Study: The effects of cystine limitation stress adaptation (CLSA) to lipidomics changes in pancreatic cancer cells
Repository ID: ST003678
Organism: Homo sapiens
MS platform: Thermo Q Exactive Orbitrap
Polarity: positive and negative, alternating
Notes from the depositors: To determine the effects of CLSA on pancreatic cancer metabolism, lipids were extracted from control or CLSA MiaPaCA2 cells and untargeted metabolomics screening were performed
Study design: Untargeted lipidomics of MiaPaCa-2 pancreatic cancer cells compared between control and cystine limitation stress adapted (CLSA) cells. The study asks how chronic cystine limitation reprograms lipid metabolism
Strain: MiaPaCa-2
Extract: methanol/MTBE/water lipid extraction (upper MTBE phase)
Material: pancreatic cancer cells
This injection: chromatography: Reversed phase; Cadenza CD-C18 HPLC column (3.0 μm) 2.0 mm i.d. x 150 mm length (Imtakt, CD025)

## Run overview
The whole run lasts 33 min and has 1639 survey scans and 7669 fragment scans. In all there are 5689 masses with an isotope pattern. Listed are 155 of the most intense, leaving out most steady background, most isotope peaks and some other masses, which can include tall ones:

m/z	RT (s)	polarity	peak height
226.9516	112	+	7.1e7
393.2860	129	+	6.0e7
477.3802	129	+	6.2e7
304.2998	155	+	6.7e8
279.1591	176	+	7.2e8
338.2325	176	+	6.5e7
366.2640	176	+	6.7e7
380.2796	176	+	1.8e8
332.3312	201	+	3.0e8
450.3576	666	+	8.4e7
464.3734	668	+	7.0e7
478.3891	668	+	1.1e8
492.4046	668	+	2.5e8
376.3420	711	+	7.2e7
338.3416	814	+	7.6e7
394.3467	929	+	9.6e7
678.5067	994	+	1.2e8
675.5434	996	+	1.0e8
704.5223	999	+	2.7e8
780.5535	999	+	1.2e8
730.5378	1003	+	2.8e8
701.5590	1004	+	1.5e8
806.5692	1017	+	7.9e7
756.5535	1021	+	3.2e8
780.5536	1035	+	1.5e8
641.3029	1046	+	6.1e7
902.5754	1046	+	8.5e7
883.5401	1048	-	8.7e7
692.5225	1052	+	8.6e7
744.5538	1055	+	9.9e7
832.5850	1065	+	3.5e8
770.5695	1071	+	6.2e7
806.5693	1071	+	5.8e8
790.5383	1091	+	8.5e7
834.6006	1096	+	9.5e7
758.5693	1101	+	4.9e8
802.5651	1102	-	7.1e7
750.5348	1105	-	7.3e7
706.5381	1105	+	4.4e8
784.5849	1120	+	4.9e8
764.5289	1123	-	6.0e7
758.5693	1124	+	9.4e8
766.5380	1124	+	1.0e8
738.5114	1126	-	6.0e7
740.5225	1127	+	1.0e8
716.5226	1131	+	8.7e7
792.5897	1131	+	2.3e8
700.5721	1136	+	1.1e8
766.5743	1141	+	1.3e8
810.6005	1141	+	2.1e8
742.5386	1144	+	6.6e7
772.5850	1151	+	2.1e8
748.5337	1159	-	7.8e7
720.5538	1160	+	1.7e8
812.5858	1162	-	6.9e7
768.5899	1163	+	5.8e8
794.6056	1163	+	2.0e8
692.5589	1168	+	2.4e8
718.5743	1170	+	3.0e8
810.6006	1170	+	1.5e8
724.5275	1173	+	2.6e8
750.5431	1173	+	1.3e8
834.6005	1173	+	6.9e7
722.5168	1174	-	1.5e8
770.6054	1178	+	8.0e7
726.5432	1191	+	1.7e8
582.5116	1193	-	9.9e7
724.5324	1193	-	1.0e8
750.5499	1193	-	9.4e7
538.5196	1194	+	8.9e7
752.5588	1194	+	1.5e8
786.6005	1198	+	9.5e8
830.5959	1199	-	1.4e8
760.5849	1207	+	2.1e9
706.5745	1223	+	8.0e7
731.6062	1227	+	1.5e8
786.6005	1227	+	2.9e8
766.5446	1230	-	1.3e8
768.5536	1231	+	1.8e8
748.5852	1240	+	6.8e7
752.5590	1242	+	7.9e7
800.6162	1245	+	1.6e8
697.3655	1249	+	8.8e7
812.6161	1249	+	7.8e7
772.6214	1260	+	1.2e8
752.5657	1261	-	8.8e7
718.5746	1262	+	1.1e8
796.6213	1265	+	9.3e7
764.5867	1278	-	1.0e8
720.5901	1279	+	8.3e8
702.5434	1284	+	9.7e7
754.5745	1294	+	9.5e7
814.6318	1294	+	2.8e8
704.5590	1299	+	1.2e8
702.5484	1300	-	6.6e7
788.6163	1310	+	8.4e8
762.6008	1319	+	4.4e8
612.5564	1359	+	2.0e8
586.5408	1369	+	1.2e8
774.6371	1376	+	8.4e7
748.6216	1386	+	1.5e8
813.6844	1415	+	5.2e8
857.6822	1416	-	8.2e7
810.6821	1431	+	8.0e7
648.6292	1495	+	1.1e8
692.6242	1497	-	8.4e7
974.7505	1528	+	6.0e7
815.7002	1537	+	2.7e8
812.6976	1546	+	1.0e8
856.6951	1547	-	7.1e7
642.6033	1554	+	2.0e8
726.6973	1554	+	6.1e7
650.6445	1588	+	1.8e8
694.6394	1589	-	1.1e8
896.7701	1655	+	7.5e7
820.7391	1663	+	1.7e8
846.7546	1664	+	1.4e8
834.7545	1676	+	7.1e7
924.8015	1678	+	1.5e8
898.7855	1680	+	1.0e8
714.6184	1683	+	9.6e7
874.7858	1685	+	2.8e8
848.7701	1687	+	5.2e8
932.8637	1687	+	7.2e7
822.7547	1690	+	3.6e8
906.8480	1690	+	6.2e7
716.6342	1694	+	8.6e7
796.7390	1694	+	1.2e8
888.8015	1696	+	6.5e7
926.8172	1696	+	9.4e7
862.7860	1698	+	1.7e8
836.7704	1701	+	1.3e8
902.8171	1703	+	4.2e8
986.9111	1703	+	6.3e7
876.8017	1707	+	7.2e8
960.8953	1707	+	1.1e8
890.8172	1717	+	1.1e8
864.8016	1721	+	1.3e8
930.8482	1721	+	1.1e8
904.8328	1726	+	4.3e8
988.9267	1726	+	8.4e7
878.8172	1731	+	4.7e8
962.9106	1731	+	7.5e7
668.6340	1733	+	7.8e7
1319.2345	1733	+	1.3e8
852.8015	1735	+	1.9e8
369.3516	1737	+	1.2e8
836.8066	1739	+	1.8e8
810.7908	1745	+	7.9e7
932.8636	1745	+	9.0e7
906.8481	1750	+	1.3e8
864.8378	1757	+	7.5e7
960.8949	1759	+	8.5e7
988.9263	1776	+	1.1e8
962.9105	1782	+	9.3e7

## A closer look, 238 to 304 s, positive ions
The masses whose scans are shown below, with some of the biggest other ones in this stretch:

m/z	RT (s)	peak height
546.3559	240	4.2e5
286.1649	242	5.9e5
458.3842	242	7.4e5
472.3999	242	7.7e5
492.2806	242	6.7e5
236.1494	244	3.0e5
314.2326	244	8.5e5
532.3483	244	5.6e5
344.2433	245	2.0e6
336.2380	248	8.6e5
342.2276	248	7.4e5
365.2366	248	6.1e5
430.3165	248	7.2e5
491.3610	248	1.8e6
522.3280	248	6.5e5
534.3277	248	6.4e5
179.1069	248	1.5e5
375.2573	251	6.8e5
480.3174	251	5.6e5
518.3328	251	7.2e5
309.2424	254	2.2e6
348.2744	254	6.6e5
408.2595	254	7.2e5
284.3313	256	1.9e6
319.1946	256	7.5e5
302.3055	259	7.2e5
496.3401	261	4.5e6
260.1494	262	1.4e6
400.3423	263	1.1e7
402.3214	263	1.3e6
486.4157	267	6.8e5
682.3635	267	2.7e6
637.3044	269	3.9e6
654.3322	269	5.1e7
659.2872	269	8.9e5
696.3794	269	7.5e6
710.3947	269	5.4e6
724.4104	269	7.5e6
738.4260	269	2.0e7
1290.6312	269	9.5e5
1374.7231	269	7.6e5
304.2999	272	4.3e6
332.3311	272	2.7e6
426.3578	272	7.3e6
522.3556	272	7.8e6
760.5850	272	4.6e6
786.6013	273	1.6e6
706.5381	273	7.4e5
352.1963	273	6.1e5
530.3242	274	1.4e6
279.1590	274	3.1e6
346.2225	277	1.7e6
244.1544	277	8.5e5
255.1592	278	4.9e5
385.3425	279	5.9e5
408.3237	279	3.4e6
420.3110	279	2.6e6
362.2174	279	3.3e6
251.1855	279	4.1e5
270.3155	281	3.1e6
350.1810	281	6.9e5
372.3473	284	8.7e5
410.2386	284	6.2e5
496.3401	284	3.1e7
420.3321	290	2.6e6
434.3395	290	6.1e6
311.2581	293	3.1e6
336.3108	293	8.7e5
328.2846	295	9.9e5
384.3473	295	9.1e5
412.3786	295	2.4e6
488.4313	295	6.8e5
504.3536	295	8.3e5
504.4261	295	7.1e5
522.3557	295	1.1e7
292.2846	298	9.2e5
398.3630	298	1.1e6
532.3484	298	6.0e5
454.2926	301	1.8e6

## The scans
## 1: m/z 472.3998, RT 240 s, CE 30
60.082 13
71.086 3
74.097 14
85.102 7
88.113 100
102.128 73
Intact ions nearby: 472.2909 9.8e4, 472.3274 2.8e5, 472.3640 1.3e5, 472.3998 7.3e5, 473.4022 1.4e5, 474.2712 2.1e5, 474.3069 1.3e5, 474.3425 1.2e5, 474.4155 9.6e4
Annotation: Precursor ion composition C27H54NO5+; no structure assigned.
Assigned peaks:
  60.082 C3H10N+
  74.097 C4H12N+
  85.102 C6H13+
  88.113 C5H14N+
  102.128 C6H16N+

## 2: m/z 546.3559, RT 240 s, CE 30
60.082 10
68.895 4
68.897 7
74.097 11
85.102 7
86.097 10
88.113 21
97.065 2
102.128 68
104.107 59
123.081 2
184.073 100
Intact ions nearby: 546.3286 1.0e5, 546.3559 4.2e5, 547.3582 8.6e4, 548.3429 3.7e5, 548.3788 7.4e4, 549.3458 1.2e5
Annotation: [M+H]+ of LPC 20:3, C28H52NO7P (rule-based lipid annotation).
Assigned peaks:
  60.082 C3H10N+
  74.097 C4H12N+
  85.102 C6H13+
  86.097 C5H12N+
  88.113 C5H14N+
  102.128 C6H16N+
  104.107 C5H14NO+
  184.073 C5H15NO4P+

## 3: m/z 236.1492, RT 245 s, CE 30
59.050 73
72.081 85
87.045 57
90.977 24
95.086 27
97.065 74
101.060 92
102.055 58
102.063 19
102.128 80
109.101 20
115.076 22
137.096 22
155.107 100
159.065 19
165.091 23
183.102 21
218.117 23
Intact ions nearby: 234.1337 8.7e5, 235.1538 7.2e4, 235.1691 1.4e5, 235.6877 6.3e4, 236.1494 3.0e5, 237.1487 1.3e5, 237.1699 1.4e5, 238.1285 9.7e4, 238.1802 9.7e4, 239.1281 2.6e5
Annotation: The ion is C10H22NO5+.
Assigned peaks:
  59.050 C3H7O+
  87.045 C4H7O2+
  95.086 C7H11+
  97.065 C6H9O+
  101.060 C5H9O2+
  109.101 C8H13+
  115.076 C6H11O2+
  137.096 C9H13O+
  155.107 C9H15O2+
  159.065 C7H11O4+
  165.091 C10H13O2+
  183.102 C10H15O3+ (2 H2O + NH3 lost)

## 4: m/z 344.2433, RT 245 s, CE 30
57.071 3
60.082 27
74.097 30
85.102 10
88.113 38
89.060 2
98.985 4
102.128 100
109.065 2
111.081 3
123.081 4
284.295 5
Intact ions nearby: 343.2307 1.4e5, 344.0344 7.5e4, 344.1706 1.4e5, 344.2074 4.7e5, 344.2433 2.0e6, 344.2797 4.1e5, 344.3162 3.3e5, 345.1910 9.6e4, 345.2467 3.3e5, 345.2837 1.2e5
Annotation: Tentative composition C18H34NO5+.
Assigned peaks:
  60.082 C3H10N+
  74.097 C4H12N+
  85.102 C6H13+
  88.113 C5H14N+
  102.128 C6H16N+

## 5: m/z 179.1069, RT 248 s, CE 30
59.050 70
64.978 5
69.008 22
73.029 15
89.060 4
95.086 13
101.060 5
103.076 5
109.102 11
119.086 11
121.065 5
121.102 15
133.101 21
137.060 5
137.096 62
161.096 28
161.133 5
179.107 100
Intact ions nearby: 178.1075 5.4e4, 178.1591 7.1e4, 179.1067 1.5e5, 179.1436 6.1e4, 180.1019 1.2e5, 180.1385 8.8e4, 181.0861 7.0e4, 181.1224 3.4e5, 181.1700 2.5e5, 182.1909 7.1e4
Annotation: The ion is C11H15O2+.
Assigned peaks:
  59.050 C3H7O+
  73.029 C3H5O2+
  95.086 C7H11+ (C4H4O2 lost)
  101.060 C5H9O2+ (C6H6 lost)
  103.076 C5H11O2+ (C6H4 lost)
  109.102 C8H13+ (C3H2O2 lost)
  119.086 C9H11+ (C2H4O2 lost)
  121.065 C8H9O+ (C3H6O lost)
  121.102 C9H13+ (C2H2O2 lost)
  133.101 C10H13+ (CH2O2 lost)
  137.060 C8H9O2+ (C3H6 lost)
  137.096 C9H13O+ (C2H2O lost)
  161.096 C11H13O+ (H2O lost)
  179.107 C11H15O2+ (precursor)

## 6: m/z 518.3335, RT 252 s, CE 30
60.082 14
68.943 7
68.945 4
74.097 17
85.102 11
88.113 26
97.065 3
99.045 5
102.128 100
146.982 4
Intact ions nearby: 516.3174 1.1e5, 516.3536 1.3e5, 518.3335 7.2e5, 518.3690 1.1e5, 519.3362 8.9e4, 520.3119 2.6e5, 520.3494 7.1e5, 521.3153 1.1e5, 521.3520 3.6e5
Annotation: Ranked ion formulas (unconfirmed): C26H48NO9+, score 0.68. Under C26H48NO9+: assigned product ions: 99.045 C5H7O2+, 85.102 C6H13+.

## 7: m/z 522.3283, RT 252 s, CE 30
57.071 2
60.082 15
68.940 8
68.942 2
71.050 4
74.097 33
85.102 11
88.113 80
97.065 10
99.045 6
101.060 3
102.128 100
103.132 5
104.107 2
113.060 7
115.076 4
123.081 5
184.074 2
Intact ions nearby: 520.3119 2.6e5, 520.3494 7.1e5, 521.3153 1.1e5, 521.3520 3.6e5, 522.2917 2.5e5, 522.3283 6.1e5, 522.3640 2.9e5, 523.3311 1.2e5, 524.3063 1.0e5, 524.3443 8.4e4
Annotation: Ranked ion formulas (unconfirmed): C25H48NO10+, score 0.77. Under C25H48NO10+: assigned ions: 123.081 C8H11O+, 115.076 C6H11O2+, 113.060 C6H9O2+, 99.045 C5H7O2+, 97.065 C6H9O+, 85.102 C6H13+.

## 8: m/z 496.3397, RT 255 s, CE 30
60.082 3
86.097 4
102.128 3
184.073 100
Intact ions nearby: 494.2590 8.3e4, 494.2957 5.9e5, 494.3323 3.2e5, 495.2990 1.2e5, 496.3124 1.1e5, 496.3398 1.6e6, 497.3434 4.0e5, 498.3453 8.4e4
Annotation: The ion is C24H51NO7P+. Class: Glycerophospholipids.
Assigned peaks:
  86.097 C5H12N+
  184.073 C5H15NO4P+

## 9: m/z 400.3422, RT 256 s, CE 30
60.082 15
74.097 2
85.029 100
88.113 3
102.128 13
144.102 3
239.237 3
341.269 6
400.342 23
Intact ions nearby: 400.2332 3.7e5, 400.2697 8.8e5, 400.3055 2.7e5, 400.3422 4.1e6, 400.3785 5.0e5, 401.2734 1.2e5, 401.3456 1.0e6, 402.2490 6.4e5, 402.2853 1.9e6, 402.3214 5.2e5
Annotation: The ion is C23H46NO4+. Class: Fatty Acyls.
Assigned peaks:
  60.082 C3H10N+
  85.029 C4H5O2+
  102.128 C6H16N+
  341.269 C20H37O4+ (C3H9N lost)
  400.342 C23H46NO4+ (precursor)

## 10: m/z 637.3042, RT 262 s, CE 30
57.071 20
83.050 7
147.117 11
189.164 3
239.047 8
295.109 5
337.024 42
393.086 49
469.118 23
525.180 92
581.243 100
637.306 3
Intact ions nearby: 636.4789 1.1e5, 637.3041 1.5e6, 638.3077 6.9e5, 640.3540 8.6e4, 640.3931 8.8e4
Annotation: Tentative composition C33H51O8P2+.
Assigned peaks:
  57.071 C4H9+
  83.050 C5H7O+
  147.117 C11H15+
  239.047 C11H12O4P+
  295.109 C15H20O4P+
  337.024 C11H15O8P2+
  393.086 C15H23O8P2+
  469.118 C21H27O8P2+
  525.180 C25H35O8P2+
  581.243 C29H43O8P2+ (C4H8 lost)
  637.306 C33H51O8P2+ (precursor)

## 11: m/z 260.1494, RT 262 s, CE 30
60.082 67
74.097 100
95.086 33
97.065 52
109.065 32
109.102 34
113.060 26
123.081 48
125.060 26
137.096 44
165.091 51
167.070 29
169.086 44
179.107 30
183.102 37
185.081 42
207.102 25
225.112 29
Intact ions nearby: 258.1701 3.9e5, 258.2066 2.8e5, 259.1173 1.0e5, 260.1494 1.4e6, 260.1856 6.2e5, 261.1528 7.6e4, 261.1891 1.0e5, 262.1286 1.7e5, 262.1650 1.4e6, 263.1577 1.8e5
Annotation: The ion is C12H22NO5+.
Assigned peaks:
  95.086 C7H11+
  97.065 C6H9O+
  109.065 C7H9O+
  109.102 C8H13+
  113.060 C6H9O2+
  123.081 C8H11O+
  125.060 C7H9O2+
  137.096 C9H13O+
  165.091 C10H13O2+
  167.070 C9H11O3+
  169.086 C9H13O3+ (C3H9NO2 lost)
  179.107 C11H15O2+
  183.102 C10H15O3+ (C2H7NO2 lost)
  185.081 C9H13O4+ (C3H9NO lost)
  207.102 C12H15O3+ (2 H2O + NH3 lost)
  225.112 C12H17O4+ (H2O + NH3 lost)

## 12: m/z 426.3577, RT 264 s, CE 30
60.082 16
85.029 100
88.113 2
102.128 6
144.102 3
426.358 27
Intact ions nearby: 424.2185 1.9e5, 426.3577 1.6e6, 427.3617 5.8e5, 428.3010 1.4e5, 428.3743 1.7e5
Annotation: The ion is C25H48NO4+. Class: Fatty Acyls.
Assigned peaks:
  60.082 C3H10N+
  85.029 C4H5O2+
  102.128 C6H16N+
  426.358 C25H48NO4+ (precursor)

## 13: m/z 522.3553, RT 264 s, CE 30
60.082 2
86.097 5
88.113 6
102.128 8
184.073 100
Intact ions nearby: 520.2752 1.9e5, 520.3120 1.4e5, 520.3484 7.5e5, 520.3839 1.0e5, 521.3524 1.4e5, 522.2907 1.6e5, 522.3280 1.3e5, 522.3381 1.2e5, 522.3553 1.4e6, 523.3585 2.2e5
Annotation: The ion is C26H53NO7P+. Class: Glycerophospholipids.
Assigned peaks:
  86.097 C5H12N+
  88.113 C5H14N+
  102.128 C6H16N+
  184.073 C5H15NO4P+

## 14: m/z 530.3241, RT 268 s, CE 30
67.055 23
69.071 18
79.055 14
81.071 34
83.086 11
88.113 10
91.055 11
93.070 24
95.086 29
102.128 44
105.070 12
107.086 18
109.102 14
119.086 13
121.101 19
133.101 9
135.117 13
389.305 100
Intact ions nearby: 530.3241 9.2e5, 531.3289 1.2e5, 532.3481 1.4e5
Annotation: [M+H]+ of LPE 22:4, C27H48NO7P (rule-based lipid annotation).
Assigned peaks:
  67.055 C5H7+
  69.071 C5H9+
  79.055 C6H7+
  81.071 C6H9+
  83.086 C6H11+
  88.113 C5H14N+
  91.055 C7H7+
  93.070 C7H9+
  95.086 C7H11+
  102.128 C6H16N+
  105.070 C8H9+
  107.086 C8H11+
  109.102 C8H13+
  119.086 C9H11+
  121.101 C9H13+
  133.101 C10H13+
  135.117 C10H15+
  389.305 C25H41O3+

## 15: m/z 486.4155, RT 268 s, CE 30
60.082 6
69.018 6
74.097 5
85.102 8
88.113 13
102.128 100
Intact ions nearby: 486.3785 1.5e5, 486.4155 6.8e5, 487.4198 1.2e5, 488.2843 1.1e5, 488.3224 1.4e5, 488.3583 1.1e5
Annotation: Level 4: C28H56NO5+.
Assigned peaks:
  85.102 C6H13+

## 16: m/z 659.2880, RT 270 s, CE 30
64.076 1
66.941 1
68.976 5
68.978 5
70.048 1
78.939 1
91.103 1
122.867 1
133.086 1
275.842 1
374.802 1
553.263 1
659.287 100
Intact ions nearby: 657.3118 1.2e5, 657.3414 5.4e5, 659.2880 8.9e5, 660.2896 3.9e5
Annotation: Appears at about the same time as scan 10, and the two masses fit one molecule, C33H50O8P2, as [M+H]+ there and [M+Na]+ here. That would make the ion C33H50NaO8P2+.

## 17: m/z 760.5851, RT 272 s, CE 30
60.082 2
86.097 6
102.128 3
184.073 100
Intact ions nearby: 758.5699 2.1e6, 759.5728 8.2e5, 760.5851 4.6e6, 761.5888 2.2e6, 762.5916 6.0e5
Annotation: Lipid: PC 34:1 (C42H82NO8P, [M+H]+).
Assigned peaks:
  86.097 C5H12N+
  184.073 C5H15NO4P+

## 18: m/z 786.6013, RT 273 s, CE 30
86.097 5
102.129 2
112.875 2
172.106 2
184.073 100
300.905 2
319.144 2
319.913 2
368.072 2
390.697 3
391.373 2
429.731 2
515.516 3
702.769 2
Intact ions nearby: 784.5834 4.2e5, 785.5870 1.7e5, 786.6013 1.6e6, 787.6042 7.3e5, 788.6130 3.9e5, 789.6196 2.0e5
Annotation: PC 36:2, C44H84NO8P, [M+H]+; phosphatidylcholine by its class-specific fragments.
Assigned peaks:
  86.097 C5H12N+
  184.073 C5H15NO4P+

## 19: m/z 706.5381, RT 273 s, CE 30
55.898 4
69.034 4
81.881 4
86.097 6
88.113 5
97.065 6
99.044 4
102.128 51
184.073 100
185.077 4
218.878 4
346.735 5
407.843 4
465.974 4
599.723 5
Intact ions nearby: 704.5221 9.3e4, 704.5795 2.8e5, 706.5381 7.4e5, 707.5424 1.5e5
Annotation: Level 3: PC 30:0 | C38H76NO8P | [M+H]+.
Assigned peaks:
  69.034 C4H5O+
  86.097 C5H12N+
  88.113 C5H14N+
  97.065 C6H9O+
  99.044 C5H7O2+
  102.128 C6H16N+
  184.073 C5H15NO4P+

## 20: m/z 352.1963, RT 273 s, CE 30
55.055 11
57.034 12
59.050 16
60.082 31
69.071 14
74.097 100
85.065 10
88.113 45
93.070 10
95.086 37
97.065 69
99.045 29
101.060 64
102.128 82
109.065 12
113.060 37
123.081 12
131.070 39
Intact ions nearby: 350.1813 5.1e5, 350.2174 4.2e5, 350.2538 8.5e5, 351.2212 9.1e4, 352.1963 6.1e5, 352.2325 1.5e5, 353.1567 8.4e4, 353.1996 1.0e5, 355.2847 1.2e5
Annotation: Tentative composition C15H30NO8+.
Assigned peaks:
  55.055 C4H7+
  57.034 C3H5O+
  59.050 C3H7O+
  69.071 C5H9+
  85.065 C5H9O+
  93.070 C7H9+
  95.086 C7H11+
  97.065 C6H9O+
  99.045 C5H7O2+
  101.060 C5H9O2+
  109.065 C7H9O+
  113.060 C6H9O2+
  123.081 C8H11O+
  131.070 C6H11O3+

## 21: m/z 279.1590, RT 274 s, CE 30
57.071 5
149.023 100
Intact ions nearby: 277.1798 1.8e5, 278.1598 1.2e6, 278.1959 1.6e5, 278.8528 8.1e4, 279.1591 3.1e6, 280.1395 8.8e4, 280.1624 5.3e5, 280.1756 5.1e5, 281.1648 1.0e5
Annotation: Likely formula C16H22O4 ([M+H]+, ion C16H23O4+). Class: Benzene and substituted derivatives.
Assigned peaks:
  57.071 C4H9+
  149.023 C8H5O3+

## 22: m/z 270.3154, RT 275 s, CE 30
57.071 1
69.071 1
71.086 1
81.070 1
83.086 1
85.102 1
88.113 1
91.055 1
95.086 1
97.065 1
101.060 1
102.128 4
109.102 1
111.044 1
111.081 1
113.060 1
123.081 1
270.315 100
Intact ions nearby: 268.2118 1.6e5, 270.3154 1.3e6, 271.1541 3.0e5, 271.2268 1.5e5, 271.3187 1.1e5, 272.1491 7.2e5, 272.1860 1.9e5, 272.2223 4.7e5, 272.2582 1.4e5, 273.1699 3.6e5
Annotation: Tentative composition C18H40N+.
Assigned peaks:
  57.071 C4H9+
  69.071 C5H9+
  71.086 C5H11+
  83.086 C6H11+
  85.102 C6H13+
  270.315 C18H40N+ (precursor)

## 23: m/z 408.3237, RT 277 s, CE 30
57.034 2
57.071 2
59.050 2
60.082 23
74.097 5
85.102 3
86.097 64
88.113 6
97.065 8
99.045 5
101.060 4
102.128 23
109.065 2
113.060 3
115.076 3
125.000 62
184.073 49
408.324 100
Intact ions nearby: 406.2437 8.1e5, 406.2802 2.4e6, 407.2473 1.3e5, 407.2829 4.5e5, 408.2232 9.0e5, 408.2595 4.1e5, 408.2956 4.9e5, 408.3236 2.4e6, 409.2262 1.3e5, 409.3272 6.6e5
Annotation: The ion is C21H47NO4P+.
Assigned peaks:
  60.082 C3H10N+
  74.097 C4H12N+
  85.102 C6H13+
  86.097 C5H12N+
  88.113 C5H14N+
  97.065 C6H9O+
  102.128 C6H16N+
  125.000 C2H6O4P+
  184.073 C5H15NO4P+
  408.324 C21H47NO4P+ (precursor)

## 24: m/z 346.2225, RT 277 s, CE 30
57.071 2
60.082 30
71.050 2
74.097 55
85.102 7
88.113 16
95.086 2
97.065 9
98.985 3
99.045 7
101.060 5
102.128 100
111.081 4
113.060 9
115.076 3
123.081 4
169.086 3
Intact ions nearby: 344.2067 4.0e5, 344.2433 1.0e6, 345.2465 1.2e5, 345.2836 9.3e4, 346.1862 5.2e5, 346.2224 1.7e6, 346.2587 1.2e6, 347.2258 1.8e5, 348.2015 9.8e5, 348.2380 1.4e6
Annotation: Tentative composition C17H32NO6+. The spectrum may be mixed.
Assigned peaks:
  85.102 C6H13+
  97.065 C6H9O+
  99.045 C5H7O2+
  101.060 C5H9O2+
  111.081 C7H11O+
  113.060 C6H9O2+
  123.081 C8H11O+

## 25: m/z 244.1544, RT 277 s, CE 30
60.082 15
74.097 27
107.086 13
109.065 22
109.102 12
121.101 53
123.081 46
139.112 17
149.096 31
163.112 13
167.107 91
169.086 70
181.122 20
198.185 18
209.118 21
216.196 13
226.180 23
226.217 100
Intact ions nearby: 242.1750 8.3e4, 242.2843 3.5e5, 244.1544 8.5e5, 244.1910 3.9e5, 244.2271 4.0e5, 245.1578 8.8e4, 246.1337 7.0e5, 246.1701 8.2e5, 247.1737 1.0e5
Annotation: The ion is C12H22NO4+.
Assigned peaks:
  107.086 C8H11+
  109.065 C7H9O+
  109.102 C8H13+
  121.101 C9H13+
  123.081 C8H11O+
  139.112 C9H15O+
  149.096 C10H13O+
  163.112 C11H15O+
  167.107 C10H15O2+ (C2H7NO2 lost)
  169.086 C9H13O3+ (C3H9NO lost)
  181.122 C11H17O2+ (CH5NO2 lost)
  209.118 C12H17O3+ (H2O + NH3 lost)

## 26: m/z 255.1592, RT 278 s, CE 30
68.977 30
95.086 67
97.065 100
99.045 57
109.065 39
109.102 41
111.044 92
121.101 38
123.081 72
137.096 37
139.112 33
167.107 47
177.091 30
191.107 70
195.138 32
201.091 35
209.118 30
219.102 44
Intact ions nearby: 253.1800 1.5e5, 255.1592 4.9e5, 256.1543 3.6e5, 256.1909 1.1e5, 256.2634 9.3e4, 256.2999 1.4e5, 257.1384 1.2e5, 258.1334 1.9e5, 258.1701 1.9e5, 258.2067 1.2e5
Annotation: Likely formula C14H22O4 ([M+H]+, ion C14H23O4+).
Assigned peaks:
  95.086 C7H11+
  97.065 C6H9O+
  99.045 C5H7O2+
  109.065 C7H9O+
  109.102 C8H13+
  111.044 C6H7O2+
  121.101 C9H13+
  123.081 C8H11O+
  137.096 C9H13O+
  139.112 C9H15O+
  167.107 C10H15O2+ (C4H8O2 lost)
  177.091 C11H13O2+
  191.107 C12H15O2+
  195.138 C12H19O2+ (C2H4O2 lost)
  209.118 C12H17O3+ (C2H6O lost)

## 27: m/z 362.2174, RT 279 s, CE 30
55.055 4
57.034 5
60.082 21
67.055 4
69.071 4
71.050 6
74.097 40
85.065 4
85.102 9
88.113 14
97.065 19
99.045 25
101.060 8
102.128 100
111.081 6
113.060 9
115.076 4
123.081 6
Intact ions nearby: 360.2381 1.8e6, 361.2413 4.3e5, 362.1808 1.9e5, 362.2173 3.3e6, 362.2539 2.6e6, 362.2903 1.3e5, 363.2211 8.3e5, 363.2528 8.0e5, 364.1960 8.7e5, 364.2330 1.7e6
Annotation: Tentative composition C17H32NO7+.
Assigned peaks:
  57.034 C3H5O+
  71.050 C4H7O+
  85.065 C5H9O+
  85.102 C6H13+
  97.065 C6H9O+
  99.045 C5H7O2+
  101.060 C5H9O2+
  111.081 C7H11O+
  113.060 C6H9O2+
  115.076 C6H11O2+
  123.081 C8H11O+

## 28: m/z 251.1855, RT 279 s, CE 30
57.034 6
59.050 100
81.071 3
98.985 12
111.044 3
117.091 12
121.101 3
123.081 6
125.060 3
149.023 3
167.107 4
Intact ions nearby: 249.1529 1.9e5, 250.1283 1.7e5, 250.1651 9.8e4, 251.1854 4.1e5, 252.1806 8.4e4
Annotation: Tentatively Tetrapropylene glycol, CC(O)COC(C)COC(C)COC(C)CO or a related isomer (C12H26O5, [M+H]+). Class: Organooxygen compounds.
Candidates for C12H26O5 [M+H]+, with the chance of each:
  Tetrapropylene glycol, CC(O)COC(C)COC(C)COC(C)CO 0.32
  CC(O)COCC(C)OC(C)COCC(C)O 0.07
  1-[2-[2-(2-hydroxypropoxy)propoxy]propoxy]propan-2-ol, CC(O)COCC(C)OCC(C)OCC(C)O 0.06
  3-[3-[3-(3-hydroxypropoxy)propoxy]propoxy]propan-1-ol, OCCCOCCCOCCCOCCCO 0.04
  something else 0.51
Assigned peaks:
  57.034 C3H5O+
  59.050 C3H7O+
  117.091 C6H13O2+
  123.081 C8H11O+

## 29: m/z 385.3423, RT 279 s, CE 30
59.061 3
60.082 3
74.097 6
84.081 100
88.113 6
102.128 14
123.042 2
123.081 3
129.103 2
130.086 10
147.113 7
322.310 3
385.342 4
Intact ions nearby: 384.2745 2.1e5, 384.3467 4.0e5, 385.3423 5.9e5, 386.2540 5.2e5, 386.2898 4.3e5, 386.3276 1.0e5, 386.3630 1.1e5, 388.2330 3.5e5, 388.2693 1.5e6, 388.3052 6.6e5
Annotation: Likely formula C22H44N2O3 ([M+H]+, ion C22H45N2O3+). Class: Carboxylic acids and derivatives.
Candidates for C22H44N2O3 [M+H]+, with the chance of each:
  2-amino-6-(hexadecanoylamino)hexanoic acid, CCCCCCCCCCCCCCCC(=O)NCCCCC(N)C(=O)O 0.18
  Lys-C16:0, CCCCCCCCCCCCCCCC(=O)NC(CCCCN)C(=O)O 0.12
  something else 0.70
Assigned peaks:
  74.097 C4H12N+
  84.081 C5H10N+
  88.113 C5H14N+
  102.128 C6H16N+
  130.086 C6H12NO2+
  147.113 C6H15N2O2+
  385.342 C22H45N2O3+ (precursor)

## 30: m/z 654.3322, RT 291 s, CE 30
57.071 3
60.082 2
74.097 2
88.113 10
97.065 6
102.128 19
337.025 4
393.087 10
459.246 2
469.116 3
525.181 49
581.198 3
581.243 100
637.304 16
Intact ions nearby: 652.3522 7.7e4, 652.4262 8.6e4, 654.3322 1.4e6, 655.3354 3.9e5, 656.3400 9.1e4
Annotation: This mass peaks at the same time as that of scan 10, and the two masses fit one molecule, C33H50O8P2, as [M+H]+ there and [M+NH4]+ here. That would make the ion C33H54NO8P2+.
Candidates for C33H50O8P2 [M+NH4]+, with the chance of each:
  CC(C)(C)c1ccc(OP2(=O)OCC3(CO2)COP(=O)(Oc2ccc(C(C)(C)C)cc2C(C)(C)C)OC3)c(C(C)(C)C)c1 0.18
  something else 0.82
Assigned peaks:
  97.065 C6H9O+
  393.087 C15H23O8P2+
  525.181 C25H35O8P2+
  581.243 C29H43O8P2+ (C4H11N lost)
  637.304 C33H51O8P2+ (NH3 lost)

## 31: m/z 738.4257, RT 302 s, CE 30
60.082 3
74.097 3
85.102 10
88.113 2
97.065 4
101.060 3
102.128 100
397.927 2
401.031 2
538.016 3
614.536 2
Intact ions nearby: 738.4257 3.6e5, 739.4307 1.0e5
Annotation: Ranked ion formulas (unconfirmed): C33H65NNaO15+, score 0.12. Small ions: 102.128 C6H16N+, 85.102 C6H13+.

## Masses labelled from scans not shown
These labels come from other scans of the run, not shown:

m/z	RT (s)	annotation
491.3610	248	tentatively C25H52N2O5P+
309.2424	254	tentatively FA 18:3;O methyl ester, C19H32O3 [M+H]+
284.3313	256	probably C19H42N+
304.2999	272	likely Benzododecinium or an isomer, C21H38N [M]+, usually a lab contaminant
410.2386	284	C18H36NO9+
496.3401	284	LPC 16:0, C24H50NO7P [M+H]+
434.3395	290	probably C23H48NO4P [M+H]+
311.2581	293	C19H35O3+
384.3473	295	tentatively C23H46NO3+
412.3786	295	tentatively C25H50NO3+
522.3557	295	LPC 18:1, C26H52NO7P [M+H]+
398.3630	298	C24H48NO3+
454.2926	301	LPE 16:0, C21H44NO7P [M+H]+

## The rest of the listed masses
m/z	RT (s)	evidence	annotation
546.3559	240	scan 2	LPC 20:3, C28H52NO7P [M+H]+
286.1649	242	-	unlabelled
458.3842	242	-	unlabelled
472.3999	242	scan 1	C27H54NO5+
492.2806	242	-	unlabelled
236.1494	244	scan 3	C10H22NO5+
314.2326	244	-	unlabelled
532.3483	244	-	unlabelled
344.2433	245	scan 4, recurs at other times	tentatively C18H34NO5+ (perhaps background, or a peak's tail)
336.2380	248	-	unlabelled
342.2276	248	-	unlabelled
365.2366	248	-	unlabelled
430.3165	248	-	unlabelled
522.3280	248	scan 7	unlabelled
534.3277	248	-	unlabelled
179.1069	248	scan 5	C11H15O2+
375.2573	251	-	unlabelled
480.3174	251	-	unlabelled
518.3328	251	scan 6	unlabelled
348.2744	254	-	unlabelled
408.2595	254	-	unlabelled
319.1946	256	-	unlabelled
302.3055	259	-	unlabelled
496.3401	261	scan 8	C24H51NO7P+
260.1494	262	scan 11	C12H22NO5+
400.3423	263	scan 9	C23H46NO4+
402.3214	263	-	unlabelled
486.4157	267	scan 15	C28H56NO5+
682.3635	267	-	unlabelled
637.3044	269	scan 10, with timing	probably [M+H]+ of the molecule that gives 654.3322 (tentatively C33H50O8P2)
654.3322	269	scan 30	tentatively C33H54NO8P2+, which with 637.3044, 659.2872 and 1290.6312 fits [M+NH4]+ of C33H50O8P2
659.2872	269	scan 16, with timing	probably [M+Na]+ of the molecule that gives 654.3322 (tentatively C33H50O8P2)
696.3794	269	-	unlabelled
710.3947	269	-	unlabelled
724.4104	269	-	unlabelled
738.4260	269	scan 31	unlabelled
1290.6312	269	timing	probably [2M+NH4]+ of the molecule that gives 654.3322 (tentatively C33H50O8P2)
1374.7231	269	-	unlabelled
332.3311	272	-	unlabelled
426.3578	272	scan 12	C25H48NO4+
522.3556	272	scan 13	C26H53NO7P+
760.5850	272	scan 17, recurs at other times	PC 34:1, C42H82NO8P [M+H]+ (perhaps background, or a peak's tail)
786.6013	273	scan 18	PC 36:2, C44H84NO8P [M+H]+
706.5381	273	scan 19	PC 30:0, C38H76NO8P [M+H]+
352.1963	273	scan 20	tentatively C15H30NO8+
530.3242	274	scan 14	LPE 22:4, C27H48NO7P [M+H]+
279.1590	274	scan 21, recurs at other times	probably C16H22O4 [M+H]+ (perhaps background, or a peak's tail)
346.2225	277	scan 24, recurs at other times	tentatively C17H32NO6+ (the spectrum may be mixed) (perhaps background, or a peak's tail)
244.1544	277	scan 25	C12H22NO4+
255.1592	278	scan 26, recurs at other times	probably C14H22O4 [M+H]+ (perhaps background, or a peak's tail)
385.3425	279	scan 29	probably C22H44N2O3 [M+H]+
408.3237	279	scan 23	C21H47NO4P+
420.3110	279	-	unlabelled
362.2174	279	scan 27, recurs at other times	tentatively C17H32NO7+ (perhaps background, or a peak's tail)
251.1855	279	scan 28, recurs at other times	tentatively Tetrapropylene glycol or an isomer, C12H26O5 [M+H]+, usually a lab contaminant (perhaps background, or a peak's tail)
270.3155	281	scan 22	tentatively C18H40N+
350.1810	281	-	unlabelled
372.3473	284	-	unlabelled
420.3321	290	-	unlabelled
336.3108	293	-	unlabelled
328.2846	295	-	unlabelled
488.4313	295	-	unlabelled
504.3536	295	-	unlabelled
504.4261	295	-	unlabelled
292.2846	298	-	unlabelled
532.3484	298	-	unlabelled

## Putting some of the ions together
- At 269 s, 4 masses probably come from one molecule, C33H50O8P2: 654.3322 [M+NH4]+, 637.3044 [M+H]+, 659.2872 [M+Na]+ and 1290.6312 [2M+NH4]+.